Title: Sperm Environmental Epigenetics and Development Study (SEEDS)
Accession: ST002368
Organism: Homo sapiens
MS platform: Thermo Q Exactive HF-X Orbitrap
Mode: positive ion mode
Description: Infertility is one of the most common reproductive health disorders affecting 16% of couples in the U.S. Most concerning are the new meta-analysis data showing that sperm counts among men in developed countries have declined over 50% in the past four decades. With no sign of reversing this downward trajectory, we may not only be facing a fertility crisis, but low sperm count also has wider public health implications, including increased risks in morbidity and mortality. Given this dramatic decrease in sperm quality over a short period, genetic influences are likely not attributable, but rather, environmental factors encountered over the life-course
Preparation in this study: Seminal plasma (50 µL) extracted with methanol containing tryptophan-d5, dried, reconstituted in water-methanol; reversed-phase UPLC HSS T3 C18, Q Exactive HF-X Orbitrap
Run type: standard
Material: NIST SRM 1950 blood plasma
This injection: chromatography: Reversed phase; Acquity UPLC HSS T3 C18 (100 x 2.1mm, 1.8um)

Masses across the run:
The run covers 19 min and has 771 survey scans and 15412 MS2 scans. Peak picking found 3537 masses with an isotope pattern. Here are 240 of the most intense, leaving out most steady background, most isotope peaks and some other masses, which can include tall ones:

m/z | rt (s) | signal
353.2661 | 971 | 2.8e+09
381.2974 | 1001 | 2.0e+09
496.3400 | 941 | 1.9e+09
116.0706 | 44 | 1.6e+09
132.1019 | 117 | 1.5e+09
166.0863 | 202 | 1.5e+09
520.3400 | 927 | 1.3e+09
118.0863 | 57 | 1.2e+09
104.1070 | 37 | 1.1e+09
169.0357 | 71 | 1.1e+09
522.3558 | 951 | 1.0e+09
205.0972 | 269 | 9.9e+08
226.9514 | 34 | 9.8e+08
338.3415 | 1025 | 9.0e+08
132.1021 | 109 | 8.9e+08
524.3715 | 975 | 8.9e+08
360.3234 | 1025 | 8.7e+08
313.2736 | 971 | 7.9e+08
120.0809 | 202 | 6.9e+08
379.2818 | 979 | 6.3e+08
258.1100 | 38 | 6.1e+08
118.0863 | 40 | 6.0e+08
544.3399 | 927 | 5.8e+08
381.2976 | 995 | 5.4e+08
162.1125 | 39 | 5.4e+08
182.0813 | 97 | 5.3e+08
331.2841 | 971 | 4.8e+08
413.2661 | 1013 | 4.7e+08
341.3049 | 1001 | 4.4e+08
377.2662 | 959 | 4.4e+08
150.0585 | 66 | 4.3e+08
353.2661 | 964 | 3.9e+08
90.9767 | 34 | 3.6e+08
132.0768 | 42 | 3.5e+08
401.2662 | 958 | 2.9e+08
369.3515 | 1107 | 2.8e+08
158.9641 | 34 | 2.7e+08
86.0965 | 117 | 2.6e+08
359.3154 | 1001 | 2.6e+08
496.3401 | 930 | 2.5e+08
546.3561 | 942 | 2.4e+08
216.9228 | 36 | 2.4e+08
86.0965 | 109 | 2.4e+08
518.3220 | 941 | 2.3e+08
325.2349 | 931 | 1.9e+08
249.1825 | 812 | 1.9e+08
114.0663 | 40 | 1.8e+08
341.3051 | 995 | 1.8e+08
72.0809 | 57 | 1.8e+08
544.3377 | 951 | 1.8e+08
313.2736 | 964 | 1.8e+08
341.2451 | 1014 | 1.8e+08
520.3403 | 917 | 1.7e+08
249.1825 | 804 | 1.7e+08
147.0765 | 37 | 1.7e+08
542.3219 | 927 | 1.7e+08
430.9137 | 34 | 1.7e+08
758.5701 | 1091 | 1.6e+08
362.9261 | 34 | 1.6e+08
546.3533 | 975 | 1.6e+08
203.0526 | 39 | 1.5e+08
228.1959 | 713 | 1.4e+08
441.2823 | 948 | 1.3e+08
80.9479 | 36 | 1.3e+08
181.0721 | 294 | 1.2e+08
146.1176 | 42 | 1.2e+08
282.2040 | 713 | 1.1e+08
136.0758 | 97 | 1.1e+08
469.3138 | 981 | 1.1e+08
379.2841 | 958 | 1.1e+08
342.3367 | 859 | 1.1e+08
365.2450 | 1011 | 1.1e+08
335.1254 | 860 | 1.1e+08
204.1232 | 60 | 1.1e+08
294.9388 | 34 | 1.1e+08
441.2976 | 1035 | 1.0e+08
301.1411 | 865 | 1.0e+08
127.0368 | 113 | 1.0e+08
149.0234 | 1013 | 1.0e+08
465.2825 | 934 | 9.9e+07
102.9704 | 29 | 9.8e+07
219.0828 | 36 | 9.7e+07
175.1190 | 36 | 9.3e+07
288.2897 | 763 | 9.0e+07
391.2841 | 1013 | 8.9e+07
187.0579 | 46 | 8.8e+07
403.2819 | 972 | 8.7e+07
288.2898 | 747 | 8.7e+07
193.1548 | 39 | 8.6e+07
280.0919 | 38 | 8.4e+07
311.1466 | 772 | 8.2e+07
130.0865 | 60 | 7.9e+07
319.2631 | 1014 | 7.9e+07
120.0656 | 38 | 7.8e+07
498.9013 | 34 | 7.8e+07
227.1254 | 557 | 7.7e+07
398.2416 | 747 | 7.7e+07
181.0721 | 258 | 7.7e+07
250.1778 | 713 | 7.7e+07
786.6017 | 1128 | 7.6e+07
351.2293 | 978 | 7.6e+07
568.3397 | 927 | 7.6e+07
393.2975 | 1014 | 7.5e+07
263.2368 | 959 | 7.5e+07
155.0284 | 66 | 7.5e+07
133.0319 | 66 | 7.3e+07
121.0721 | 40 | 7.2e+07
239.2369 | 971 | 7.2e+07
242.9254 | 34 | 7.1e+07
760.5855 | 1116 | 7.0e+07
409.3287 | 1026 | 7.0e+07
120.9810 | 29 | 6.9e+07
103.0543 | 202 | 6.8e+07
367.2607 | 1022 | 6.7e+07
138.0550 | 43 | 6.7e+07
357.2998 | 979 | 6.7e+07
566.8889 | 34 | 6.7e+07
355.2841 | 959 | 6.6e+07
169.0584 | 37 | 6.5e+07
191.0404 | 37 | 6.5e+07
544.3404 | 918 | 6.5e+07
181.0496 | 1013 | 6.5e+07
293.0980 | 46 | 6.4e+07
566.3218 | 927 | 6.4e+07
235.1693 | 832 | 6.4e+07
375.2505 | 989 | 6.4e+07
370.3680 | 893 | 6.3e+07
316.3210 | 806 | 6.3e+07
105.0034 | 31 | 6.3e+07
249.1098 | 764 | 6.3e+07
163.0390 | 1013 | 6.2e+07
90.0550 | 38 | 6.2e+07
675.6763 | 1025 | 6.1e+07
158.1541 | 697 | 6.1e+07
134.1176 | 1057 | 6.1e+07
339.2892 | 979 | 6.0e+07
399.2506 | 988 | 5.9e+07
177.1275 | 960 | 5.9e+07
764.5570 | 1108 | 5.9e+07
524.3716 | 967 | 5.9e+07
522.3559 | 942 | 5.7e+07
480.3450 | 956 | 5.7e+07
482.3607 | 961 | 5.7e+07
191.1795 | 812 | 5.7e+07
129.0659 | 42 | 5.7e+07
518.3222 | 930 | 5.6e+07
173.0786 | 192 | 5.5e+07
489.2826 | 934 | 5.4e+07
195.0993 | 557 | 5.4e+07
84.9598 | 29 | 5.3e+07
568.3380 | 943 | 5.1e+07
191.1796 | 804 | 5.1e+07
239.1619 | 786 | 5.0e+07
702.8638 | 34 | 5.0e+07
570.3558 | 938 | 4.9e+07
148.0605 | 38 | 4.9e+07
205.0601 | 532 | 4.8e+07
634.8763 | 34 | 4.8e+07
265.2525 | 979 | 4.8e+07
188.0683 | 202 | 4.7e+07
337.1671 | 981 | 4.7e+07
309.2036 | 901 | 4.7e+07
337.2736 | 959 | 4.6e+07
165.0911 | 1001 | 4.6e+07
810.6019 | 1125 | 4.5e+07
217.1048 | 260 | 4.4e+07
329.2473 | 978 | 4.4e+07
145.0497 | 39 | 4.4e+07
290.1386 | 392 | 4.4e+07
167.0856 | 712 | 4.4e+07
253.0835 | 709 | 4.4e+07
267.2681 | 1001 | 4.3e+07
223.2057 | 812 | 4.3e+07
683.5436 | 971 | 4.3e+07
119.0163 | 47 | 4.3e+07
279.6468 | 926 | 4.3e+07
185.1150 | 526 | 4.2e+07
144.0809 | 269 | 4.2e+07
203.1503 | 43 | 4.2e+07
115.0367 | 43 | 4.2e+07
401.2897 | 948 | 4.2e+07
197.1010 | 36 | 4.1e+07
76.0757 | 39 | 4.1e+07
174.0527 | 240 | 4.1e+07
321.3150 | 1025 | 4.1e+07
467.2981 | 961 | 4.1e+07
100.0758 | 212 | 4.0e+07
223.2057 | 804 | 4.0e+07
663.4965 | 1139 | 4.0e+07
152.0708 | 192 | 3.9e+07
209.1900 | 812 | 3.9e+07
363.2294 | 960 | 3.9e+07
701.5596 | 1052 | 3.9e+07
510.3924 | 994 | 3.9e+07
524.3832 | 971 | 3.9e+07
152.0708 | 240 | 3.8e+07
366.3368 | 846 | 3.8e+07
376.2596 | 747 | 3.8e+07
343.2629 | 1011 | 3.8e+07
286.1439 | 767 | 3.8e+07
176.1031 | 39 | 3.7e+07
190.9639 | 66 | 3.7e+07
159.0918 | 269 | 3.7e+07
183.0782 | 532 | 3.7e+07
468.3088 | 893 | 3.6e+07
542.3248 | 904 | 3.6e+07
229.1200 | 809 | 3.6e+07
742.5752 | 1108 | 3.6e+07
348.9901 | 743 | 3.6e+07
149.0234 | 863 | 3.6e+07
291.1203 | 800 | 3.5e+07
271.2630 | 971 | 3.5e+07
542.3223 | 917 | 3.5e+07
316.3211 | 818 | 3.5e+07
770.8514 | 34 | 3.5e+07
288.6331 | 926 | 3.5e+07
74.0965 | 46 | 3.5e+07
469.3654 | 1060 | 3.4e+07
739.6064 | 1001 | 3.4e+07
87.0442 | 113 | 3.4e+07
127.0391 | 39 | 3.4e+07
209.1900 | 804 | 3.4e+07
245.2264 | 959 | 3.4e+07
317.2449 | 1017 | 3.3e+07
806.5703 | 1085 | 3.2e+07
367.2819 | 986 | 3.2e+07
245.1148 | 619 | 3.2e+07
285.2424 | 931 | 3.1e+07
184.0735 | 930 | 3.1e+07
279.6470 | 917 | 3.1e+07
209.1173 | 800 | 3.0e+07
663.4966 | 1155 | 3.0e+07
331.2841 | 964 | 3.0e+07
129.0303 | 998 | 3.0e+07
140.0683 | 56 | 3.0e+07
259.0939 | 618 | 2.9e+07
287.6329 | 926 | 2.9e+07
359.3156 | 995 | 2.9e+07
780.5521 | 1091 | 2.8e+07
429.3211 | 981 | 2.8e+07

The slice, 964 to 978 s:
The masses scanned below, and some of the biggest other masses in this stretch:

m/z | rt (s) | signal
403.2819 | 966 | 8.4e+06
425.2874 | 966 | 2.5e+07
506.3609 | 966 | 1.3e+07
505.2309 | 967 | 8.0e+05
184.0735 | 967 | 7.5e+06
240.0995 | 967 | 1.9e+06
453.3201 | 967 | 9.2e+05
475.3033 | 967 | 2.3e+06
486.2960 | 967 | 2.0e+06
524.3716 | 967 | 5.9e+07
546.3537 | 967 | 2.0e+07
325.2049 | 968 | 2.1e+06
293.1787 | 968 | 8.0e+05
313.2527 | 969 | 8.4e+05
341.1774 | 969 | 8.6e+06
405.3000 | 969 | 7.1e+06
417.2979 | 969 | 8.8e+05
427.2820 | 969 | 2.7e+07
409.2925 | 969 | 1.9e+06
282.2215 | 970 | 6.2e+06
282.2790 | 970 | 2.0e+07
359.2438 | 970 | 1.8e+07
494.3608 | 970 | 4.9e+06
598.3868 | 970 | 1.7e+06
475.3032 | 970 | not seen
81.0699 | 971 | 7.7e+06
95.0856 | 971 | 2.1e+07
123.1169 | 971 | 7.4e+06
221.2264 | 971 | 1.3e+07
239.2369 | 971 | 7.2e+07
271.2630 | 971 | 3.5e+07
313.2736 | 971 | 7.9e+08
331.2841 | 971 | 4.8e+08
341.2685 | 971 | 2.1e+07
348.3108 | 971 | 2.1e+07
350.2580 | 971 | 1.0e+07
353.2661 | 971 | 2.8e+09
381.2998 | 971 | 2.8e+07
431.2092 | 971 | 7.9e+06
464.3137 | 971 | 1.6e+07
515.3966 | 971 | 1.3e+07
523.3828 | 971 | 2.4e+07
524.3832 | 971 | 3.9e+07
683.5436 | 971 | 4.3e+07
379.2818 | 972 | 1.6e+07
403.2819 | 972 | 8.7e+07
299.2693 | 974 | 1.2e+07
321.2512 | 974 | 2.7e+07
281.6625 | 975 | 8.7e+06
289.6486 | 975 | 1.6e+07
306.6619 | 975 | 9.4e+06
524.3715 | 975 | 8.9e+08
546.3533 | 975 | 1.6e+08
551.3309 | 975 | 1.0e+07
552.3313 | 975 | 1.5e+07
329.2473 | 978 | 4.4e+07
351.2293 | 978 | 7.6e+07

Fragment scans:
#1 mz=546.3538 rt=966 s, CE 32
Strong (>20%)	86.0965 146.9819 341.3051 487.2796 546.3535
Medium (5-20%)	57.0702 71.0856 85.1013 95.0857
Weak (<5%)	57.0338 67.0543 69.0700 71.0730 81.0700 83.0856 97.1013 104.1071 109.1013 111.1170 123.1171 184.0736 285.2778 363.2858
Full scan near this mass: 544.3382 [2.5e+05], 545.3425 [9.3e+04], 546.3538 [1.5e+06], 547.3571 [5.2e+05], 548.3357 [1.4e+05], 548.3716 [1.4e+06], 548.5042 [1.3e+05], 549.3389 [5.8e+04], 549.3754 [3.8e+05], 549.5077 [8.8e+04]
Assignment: C26H54NNaO7P+; most likely C26H54NO7P as [M+Na]+. No structure assigned. Estimated probability 1.00. Class: Glycerophospholipids.
Assigned peaks:
m/z 546.3535 precursor
m/z 487.2796 C23H45NaO7P+ (C3H9N lost)
m/z 341.3051 C21H41O3+
m/z 146.9819 C2H5NaO4P+
m/z 104.1071 C5H14NO+
m/z 95.0857 C7H11+
m/z 86.0965 C5H12N+
m/z 85.1013 C6H13+
m/z 71.0856 C5H11+
m/z 57.0702 C4H9+

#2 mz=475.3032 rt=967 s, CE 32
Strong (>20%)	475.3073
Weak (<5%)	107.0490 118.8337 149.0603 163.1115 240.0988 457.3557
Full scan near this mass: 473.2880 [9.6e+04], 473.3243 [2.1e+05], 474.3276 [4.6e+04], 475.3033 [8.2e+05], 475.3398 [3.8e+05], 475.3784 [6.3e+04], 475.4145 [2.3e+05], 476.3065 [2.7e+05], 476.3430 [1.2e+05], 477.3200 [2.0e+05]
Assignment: Candidate ion formulas, none certain: C26H44NaO6+ 0.69. If right, neutral C26H44O6, [M+Na]+. Under C26H44NaO6+: assigned product ions: 163.1115 C11H15O+, 149.0603 C9H9O2+, 107.0490 C7H7O+. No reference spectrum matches.

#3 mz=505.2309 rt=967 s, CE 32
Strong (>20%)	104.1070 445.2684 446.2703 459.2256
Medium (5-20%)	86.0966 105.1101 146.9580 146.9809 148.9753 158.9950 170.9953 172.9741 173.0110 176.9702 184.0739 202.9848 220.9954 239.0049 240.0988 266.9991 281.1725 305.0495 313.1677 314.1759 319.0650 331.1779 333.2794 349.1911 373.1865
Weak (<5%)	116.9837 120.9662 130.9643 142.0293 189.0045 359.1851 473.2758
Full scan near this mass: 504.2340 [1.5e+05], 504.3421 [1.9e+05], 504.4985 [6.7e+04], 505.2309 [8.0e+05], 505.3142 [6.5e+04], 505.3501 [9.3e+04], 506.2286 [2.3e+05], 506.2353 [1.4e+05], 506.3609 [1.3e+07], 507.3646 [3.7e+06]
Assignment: Neutral losses: CH2O2 to 459.2256. Fragments with one fitting formula: 104.1070 C5H14NO+, 86.0966 C5H12N+. Often a marker: 104.1070 (choline); isomers are possible. No formula scored well. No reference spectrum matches.

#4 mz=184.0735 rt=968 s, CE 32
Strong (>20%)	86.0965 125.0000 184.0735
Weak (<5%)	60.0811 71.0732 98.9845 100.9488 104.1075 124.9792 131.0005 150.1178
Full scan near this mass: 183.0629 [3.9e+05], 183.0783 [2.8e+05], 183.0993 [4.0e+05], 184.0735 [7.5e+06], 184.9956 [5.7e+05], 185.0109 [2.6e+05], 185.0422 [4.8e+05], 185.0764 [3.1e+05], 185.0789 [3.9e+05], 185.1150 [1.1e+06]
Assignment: Composition C5H15NO4P+; not identified further. Possibly formed in the source. Estimated probability 1.00.
Assigned peaks:
m/z 184.0735 precursor
m/z 125.0000 C2H6O4P+ (C3H9N lost)
m/z 98.9845 H4O4P+ (C5H11N lost)
m/z 86.0965 C5H12N+ (H3PO4 lost)
m/z 60.0811 C3H10N+ (C2H5O4P lost)

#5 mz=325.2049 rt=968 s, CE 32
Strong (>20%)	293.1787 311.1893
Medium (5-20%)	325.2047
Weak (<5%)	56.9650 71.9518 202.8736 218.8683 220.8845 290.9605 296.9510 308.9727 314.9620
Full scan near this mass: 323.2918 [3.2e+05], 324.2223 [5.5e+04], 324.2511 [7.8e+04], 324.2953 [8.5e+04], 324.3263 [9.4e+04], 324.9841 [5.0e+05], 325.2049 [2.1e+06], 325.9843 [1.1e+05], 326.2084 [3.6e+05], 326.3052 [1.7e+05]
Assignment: Neutral losses: CH4O to 293.1787. Candidate ion formulas, none certain: C15H33O5S+ 0.42. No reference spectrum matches.

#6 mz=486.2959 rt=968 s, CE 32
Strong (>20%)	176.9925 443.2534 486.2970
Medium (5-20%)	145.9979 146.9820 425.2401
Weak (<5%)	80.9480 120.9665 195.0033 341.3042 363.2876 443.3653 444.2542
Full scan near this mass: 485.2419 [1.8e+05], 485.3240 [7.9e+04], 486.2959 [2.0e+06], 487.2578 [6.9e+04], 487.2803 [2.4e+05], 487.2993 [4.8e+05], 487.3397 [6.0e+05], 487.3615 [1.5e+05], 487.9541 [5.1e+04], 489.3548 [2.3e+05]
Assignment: Probably LPE O-18:2, C23H46NO6P, as [M+Na]+. Estimated probability 0.90.
Assigned peaks:
m/z 486.2970 precursor
m/z 443.2534 C21H41NaO6P+ (C2H5N lost)
m/z 195.0033 C3H9NaO6P+
m/z 176.9925 C3H7NaO5P+
m/z 146.9820 C2H5NaO4P+
m/z 145.9979 C2H6NNaO3P+

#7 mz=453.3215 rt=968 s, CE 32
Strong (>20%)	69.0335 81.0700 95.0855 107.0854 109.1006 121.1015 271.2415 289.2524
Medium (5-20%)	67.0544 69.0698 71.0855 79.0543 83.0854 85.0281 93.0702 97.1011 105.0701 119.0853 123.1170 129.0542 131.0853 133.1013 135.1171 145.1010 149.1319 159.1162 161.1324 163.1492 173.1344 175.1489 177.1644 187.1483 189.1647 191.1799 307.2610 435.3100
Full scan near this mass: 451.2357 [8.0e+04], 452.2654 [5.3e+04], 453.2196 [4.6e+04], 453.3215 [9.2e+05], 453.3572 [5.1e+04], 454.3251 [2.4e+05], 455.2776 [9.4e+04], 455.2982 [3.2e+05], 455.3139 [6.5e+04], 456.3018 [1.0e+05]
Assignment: Composition C26H45O6+; not identified further. Estimated probability 0.98.
Assigned peaks:
m/z 435.3100 C26H43O5+ (H2O lost)
m/z 289.2524 C20H33O+ (C6H12O5 lost)
m/z 271.2415 C20H31+ (C6H14O6 lost)
m/z 191.1799 C14H23+
m/z 189.1647 C14H21+
m/z 187.1483 C14H19+
m/z 177.1644 C13H21+
m/z 175.1489 C13H19+
m/z 163.1492 C12H19+
m/z 161.1324 C12H17+
m/z 159.1162 C12H15+
m/z 149.1319 C11H17+
m/z 145.1010 C11H13+
m/z 135.1171 C10H15+
m/z 133.1013 C10H13+
m/z 131.0853 C10H11+
m/z 129.0542 C6H9O3+
m/z 123.1170 C9H15+
m/z 121.1015 C9H13+
m/z 119.0853 C9H11+
m/z 109.1006 C8H13+
m/z 107.0854 C8H11+
m/z 105.0701 C8H9+
m/z 97.1011 C7H13+
m/z 95.0855 C7H11+
m/z 93.0702 C7H9+
m/z 85.0281 C4H5O2+
m/z 83.0854 C6H11+
m/z 81.0700 C6H9+
m/z 79.0543 C6H7+
m/z 71.0855 C5H11+
m/z 69.0698 C5H9+
m/z 69.0335 C4H5O+
m/z 67.0544 C5H7+

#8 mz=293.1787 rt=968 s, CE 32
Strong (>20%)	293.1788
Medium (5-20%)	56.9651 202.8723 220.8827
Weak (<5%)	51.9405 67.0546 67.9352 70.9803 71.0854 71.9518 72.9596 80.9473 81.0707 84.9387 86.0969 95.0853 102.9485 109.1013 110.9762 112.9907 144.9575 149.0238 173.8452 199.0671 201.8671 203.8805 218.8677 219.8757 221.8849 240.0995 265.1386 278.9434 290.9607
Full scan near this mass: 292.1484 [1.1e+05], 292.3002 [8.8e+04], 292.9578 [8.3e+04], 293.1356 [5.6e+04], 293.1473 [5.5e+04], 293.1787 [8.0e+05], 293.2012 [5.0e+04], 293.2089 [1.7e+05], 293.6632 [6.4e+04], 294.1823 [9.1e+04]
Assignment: Fragments with one fitting formula: 109.1013 C8H13+, 95.0853 C7H11+, 86.0969 C5H12N+, 71.0854 C5H11+, 67.0546 C5H7+. No formula scored well. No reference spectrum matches.

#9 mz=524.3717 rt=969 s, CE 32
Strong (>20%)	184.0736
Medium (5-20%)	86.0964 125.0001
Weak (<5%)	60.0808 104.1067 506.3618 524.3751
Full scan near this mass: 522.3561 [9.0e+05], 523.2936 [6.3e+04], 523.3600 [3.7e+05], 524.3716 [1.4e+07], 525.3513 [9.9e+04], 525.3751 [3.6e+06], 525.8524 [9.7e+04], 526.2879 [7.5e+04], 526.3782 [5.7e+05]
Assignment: Appears at about the same time as scan 1, and together they fit one molecule, C26H54NO7P, as [M+Na]+ there and [M+H]+ here. Level 3: LPC 18:0 | C26H54NO7P | [M+H]+.
Assigned peaks:
m/z 524.3751 precursor
m/z 184.0736 C5H15NO4P+
m/z 125.0001 C2H6O4P+
m/z 86.0964 C5H12N+

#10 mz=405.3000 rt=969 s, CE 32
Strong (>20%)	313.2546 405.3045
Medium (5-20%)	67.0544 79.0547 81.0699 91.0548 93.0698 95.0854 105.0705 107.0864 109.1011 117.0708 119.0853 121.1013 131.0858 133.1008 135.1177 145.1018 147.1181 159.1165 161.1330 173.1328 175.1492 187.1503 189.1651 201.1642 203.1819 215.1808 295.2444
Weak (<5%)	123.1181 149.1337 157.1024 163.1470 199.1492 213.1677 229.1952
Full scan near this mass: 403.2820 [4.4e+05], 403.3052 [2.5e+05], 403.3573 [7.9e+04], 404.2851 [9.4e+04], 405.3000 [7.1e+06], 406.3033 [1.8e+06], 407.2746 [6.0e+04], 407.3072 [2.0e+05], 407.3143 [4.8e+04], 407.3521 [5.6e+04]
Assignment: Fragments with one fitting formula: 173.1328 C13H17+, 161.1330 C12H17+, 159.1165 C12H15+, 145.1018 C11H13+, 133.1008 C10H13+, 131.0858 C10H11+, 121.1013 C9H13+, 119.0853 C9H11+, 109.1011 C8H13+, 105.0705 C8H9+, 95.0854 C7H11+, 93.0698 C7H9+, 91.0548 C7H7+, 81.0699 C6H9+, 79.0547 C6H7+, 67.0544 C5H7+. No formula scored well. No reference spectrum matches.

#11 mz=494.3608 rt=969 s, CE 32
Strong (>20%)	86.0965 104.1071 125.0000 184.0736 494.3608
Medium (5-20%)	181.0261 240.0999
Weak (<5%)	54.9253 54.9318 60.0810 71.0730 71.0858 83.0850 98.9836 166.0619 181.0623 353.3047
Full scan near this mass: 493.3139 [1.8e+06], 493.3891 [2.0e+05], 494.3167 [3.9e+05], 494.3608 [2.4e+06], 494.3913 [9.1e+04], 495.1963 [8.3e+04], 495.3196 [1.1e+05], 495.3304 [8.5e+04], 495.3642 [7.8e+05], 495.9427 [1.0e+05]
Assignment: Lipid LPC O-17:1 (C25H52NO6P, [M+H]+); chains and positions are not fixed. Estimated probability 0.98.
Assigned peaks:
m/z 494.3608 precursor
m/z 240.0999 C8H19NO5P+
m/z 184.0736 C5H15NO4P+
m/z 181.0261 C5H10O5P+
m/z 125.0000 C2H6O4P+
m/z 104.1071 C5H14NO+
m/z 86.0965 C5H12N+
m/z 60.0810 C3H10N+

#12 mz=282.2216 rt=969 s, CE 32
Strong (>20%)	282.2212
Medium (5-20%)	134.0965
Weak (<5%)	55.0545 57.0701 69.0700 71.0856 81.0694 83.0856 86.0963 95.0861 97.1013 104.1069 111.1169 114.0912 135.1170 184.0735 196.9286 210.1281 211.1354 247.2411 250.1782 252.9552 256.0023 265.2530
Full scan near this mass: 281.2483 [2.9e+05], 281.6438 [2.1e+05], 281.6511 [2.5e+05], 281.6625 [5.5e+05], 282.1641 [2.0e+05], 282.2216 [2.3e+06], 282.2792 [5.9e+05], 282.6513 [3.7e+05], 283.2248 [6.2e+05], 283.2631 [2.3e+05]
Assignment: Fragments with one fitting formula: 135.1170 C10H15+, 134.0965 C9H12N+, 111.1169 C8H15+, 104.1069 C5H14NO+, 97.1013 C7H13+, 95.0861 C7H11+, 86.0963 C5H12N+, 83.0856 C6H11+, 81.0694 C6H9+, 71.0856 C5H11+, 69.0700 C5H9+, 57.0701 C4H9+, 55.0545 C4H7+. Often a marker: 104.1069 (choline); isomers are possible. No formula scored well. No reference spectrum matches. The spectrum may be mixed.

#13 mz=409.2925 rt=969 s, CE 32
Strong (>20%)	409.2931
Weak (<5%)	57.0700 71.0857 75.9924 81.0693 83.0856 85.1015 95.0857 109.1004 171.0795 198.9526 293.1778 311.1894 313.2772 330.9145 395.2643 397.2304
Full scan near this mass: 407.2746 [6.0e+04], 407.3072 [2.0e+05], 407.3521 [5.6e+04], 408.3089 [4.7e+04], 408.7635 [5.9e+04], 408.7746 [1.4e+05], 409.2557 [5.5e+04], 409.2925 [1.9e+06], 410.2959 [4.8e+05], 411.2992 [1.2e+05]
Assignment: Composition C22H42NaO5+; not identified further. Another ion of the same compound would help confirm this.

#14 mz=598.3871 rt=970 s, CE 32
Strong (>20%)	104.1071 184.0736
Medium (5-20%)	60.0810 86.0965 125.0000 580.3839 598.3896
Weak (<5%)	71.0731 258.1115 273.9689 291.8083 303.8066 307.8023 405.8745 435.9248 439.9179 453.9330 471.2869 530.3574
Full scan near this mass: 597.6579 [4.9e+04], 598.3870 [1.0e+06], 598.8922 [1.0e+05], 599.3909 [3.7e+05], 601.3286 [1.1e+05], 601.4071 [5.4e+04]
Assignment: Lipid: LPC 24:5 (C32H56NO7P, [M+H]+).
Assigned peaks:
m/z 598.3896 precursor
m/z 184.0736 C5H15NO4P+
m/z 125.0000 C2H6O4P+
m/z 104.1071 C5H14NO+
m/z 86.0965 C5H12N+
m/z 60.0810 C3H10N+

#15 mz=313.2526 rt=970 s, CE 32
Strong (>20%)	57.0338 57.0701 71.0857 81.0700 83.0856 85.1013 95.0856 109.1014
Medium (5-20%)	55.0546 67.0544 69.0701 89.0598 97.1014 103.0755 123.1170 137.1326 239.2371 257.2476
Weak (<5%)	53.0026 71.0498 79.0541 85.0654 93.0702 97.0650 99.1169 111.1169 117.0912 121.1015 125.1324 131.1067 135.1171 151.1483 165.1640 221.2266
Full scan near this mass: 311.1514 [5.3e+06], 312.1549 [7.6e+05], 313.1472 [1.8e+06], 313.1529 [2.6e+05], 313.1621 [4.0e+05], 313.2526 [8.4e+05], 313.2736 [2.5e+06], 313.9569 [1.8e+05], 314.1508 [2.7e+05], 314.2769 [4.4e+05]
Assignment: Composition C22H33O+; not identified further. Estimated probability 0.99.
Assigned peaks:
m/z 137.1326 C10H17+ (C12H16O lost)
m/z 123.1170 C9H15+ (C13H18O lost)
m/z 111.1169 C8H15+
m/z 109.1014 C8H13+
m/z 97.1014 C7H13+
m/z 95.0856 C7H11+
m/z 85.1013 C6H13+
m/z 83.0856 C6H11+
m/z 81.0700 C6H9+
m/z 71.0857 C5H11+
m/z 69.0701 C5H9+
m/z 67.0544 C5H7+
m/z 57.0701 C4H9+
m/z 57.0338 C3H5O+
m/z 55.0546 C4H7+

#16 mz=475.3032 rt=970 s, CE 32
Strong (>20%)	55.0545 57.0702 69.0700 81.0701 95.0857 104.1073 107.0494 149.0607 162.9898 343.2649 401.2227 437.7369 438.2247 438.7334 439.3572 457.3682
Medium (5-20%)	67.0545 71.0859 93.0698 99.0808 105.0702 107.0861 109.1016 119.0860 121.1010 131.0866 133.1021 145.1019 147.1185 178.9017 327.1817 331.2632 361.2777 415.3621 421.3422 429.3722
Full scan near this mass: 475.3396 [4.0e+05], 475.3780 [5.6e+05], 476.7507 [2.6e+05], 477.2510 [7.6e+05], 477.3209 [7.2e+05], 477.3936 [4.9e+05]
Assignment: Composition C26H44NaO6+; not identified further. Another ion of the same compound would help confirm this. Estimated probability 0.93.
Assigned peaks:
m/z 331.2632 C22H35O2+ (C4H9NaO4 lost)
m/z 149.0607 C9H9O2+
m/z 145.1019 C11H13+
m/z 133.1021 C10H13+
m/z 131.0866 C10H11+
m/z 121.1010 C9H13+
m/z 119.0860 C9H11+
m/z 109.1016 C8H13+
m/z 107.0861 C8H11+
m/z 107.0494 C7H7O+
m/z 105.0702 C8H9+
m/z 99.0808 C6H11O+
m/z 95.0857 C7H11+
m/z 93.0698 C7H9+
m/z 81.0701 C6H9+
m/z 71.0859 C5H11+
m/z 69.0700 C5H9+
m/z 67.0545 C5H7+
m/z 57.0702 C4H9+
m/z 55.0545 C4H7+

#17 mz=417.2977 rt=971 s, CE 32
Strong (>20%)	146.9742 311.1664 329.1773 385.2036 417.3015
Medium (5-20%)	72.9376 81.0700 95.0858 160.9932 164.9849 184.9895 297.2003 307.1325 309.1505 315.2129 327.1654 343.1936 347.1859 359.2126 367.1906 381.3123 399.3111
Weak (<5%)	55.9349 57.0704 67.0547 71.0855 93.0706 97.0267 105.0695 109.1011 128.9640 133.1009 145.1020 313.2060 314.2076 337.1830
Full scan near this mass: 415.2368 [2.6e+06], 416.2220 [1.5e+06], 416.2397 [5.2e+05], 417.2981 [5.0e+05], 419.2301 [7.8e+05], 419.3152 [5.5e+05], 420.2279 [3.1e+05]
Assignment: Fragments with one fitting formula: 95.0858 C7H11+, 81.0700 C6H9+. No formula scored well. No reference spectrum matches.

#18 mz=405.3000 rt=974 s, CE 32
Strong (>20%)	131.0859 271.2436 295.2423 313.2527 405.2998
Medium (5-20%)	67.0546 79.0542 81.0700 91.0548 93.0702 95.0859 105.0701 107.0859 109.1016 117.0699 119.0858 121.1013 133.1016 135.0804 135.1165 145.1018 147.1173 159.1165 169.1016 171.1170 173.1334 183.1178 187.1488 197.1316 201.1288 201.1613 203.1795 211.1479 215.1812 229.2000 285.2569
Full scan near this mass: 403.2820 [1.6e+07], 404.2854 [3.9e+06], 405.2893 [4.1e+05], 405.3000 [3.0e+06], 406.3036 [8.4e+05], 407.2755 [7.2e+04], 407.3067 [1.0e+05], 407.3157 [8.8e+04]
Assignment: C25H41O4+; most likely C25H40O4 as [M+H]+. No structure assigned. Estimated probability 0.89.
Assigned peaks:
m/z 405.2998 precursor
m/z 313.2527 C22H33O+ (C3H8O3 lost)
m/z 295.2423 C22H31+
m/z 285.2569 C21H33+ (C4H8O4 lost)
m/z 211.1479 C16H19+
m/z 203.1795 C15H23+
m/z 187.1488 C14H19+
m/z 183.1178 C14H15+
m/z 173.1334 C13H17+
m/z 171.1170 C13H15+
m/z 169.1016 C13H13+
m/z 159.1165 C12H15+
m/z 147.1173 C11H15+
m/z 145.1018 C11H13+
m/z 135.1165 C10H15+
m/z 135.0804 C9H11O+
m/z 133.1016 C10H13+
m/z 131.0859 C10H11+
m/z 121.1013 C9H13+
m/z 119.0858 C9H11+
m/z 117.0699 C9H9+
m/z 109.1016 C8H13+
m/z 107.0859 C8H11+
m/z 105.0701 C8H9+
m/z 95.0859 C7H11+
m/z 93.0702 C7H9+
m/z 91.0548 C7H7+
m/z 81.0700 C6H9+
m/z 79.0542 C6H7+
m/z 67.0546 C5H7+

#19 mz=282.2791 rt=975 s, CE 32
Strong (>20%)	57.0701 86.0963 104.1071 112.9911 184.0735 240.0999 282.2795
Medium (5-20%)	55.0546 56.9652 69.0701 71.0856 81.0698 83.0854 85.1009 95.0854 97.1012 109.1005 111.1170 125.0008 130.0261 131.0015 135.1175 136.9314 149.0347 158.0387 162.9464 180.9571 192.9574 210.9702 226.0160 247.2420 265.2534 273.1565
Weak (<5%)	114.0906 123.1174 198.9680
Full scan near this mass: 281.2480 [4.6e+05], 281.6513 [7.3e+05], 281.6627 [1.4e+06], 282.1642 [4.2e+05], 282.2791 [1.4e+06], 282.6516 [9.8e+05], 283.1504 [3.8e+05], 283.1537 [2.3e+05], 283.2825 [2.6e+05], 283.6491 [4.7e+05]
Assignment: Fragments with one fitting formula: 111.1170 C8H15+, 104.1071 C5H14NO+, 97.1012 C7H13+, 95.0854 C7H11+, 86.0963 C5H12N+, 85.1009 C6H13+, 83.0854 C6H11+, 81.0698 C6H9+, 71.0856 C5H11+, 69.0701 C5H9+, 57.0701 C4H9+, 55.0546 C4H7+. Often a marker: 104.1071 (choline); isomers are possible. No formula scored well. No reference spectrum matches. The spectrum may be mixed.

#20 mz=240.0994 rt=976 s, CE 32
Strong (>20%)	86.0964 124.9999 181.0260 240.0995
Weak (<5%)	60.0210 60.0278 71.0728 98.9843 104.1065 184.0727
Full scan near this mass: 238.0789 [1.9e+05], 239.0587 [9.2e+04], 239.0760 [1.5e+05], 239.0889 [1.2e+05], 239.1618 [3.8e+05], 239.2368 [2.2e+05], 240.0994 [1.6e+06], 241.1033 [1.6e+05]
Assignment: Tentatively C[N+](C)(C)CCOP(=O)(O)OCCC=O or a related isomer (C8H19NO5P, [M]+). Estimated probability 0.50. Class: Organic phosphoric acids and derivatives.
Assigned peaks:
m/z 240.0995 precursor
m/z 181.0260 C5H10O5P+ (C3H9N lost)
m/z 124.9999 C2H6O4P+ (C6H13NO lost)
m/z 86.0964 C5H12N+ (C3H7O5P lost)

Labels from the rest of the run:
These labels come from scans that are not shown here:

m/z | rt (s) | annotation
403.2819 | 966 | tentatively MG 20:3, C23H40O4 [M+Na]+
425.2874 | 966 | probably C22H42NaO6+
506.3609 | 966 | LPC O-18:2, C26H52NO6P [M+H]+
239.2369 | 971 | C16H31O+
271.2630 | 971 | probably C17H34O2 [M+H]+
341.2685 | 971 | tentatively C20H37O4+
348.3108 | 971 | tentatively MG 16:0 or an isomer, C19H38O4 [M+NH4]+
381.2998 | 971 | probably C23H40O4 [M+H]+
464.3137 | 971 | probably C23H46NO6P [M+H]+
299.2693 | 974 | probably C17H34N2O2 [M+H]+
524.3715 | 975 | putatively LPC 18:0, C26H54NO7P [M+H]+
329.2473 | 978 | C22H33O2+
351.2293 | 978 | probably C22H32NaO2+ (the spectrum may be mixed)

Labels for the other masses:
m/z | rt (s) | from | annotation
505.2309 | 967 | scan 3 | no label
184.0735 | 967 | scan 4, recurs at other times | C5H15NO4P+ (perhaps background, or a peak's tail)
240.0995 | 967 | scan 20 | tentatively C[N+](C)(C)CCOP(=O)(O)OCCC=O or an isomer, C8H19NO5P [M]+
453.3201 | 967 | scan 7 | C26H45O6+
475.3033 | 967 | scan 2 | no label
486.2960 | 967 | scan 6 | likely LPE O-18:2, C23H46NO6P [M+Na]+
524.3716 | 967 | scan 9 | LPC 18:0, C26H54NO7P [M+H]+
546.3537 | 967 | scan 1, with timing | probably [M+Na]+ of the molecule that gives 524.3716 (LPC 18:0)
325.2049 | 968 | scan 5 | no label
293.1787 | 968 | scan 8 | no label
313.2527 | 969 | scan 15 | C22H33O+
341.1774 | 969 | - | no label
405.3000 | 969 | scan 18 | probably C25H40O4 [M+H]+
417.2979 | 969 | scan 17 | no label
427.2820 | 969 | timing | probably [M+Na]+ of the molecule that gives 405.3000 (C25H40O4)
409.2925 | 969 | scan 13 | probably C22H42NaO5+
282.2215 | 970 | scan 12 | no label
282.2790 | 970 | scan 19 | no label
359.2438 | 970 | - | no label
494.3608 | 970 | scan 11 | LPC O-17:1, C25H52NO6P [M+H]+
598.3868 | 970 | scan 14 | LPC 24:5, C32H56NO7P [M+H]+
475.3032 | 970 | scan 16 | probably C26H44NaO6+ (not in the survey scan, so doubtful)
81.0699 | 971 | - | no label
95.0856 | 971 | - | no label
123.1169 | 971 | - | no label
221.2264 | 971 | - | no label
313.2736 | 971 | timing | probably [M+H-H2O]+ of the molecule that gives 348.3108 (tentatively MG 16:0 or an isomer)
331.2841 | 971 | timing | probably [M+H]+ of the molecule that gives 348.3108 (tentatively MG 16:0 or an isomer)
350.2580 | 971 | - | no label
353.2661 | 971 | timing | probably [M+Na]+ of the molecule that gives 348.3108 (tentatively MG 16:0 or an isomer)
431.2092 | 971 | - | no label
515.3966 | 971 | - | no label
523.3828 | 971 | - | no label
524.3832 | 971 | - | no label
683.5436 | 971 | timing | probably [2M+Na]+ of the molecule that gives 348.3108 (tentatively MG 16:0 or an isomer)
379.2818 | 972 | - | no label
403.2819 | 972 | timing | probably [M+Na]+ of the molecule that gives 381.2998 (C23H40O4)
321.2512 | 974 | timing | probably [M+Na]+ of the molecule that gives 299.2693 (C17H34N2O2)
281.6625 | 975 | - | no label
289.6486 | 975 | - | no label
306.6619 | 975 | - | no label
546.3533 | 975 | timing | probably [M+Na]+ of the molecule that gives 524.3715 (putatively LPC 18:0)
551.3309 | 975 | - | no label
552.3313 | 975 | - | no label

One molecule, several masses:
- At 967 s, 2 masses probably come from one molecule, LPC 18:0 (C26H54NO7P): 524.3716 [M+H]+ and 546.3537 [M+Na]+.
- At 969 s, 2 masses probably come from one molecule, C25H40O4: 405.3000 [M+H]+ and 427.2820 [M+Na]+.
- At 971 s, 5 masses probably come from one molecule, tentatively MG 16:0 or an isomer (C19H38O4): 348.3108 [M+NH4]+, 331.2841 [M+H]+, 353.2661 [M+Na]+, 313.2736 [M+H-H2O]+ and 683.5436 [2M+Na]+.
- At 971 s, 2 masses probably come from one molecule, C23H40O4: 381.2998 [M+H]+ and 403.2819 [M+Na]+.
- At 974 s, 2 masses probably come from one molecule, C17H34N2O2: 299.2693 [M+H]+ and 321.2512 [M+Na]+.
- At 975 s, 2 masses probably come from one molecule, putatively LPC 18:0 (C26H54NO7P): 524.3715 [M+H]+ and 546.3533 [M+Na]+.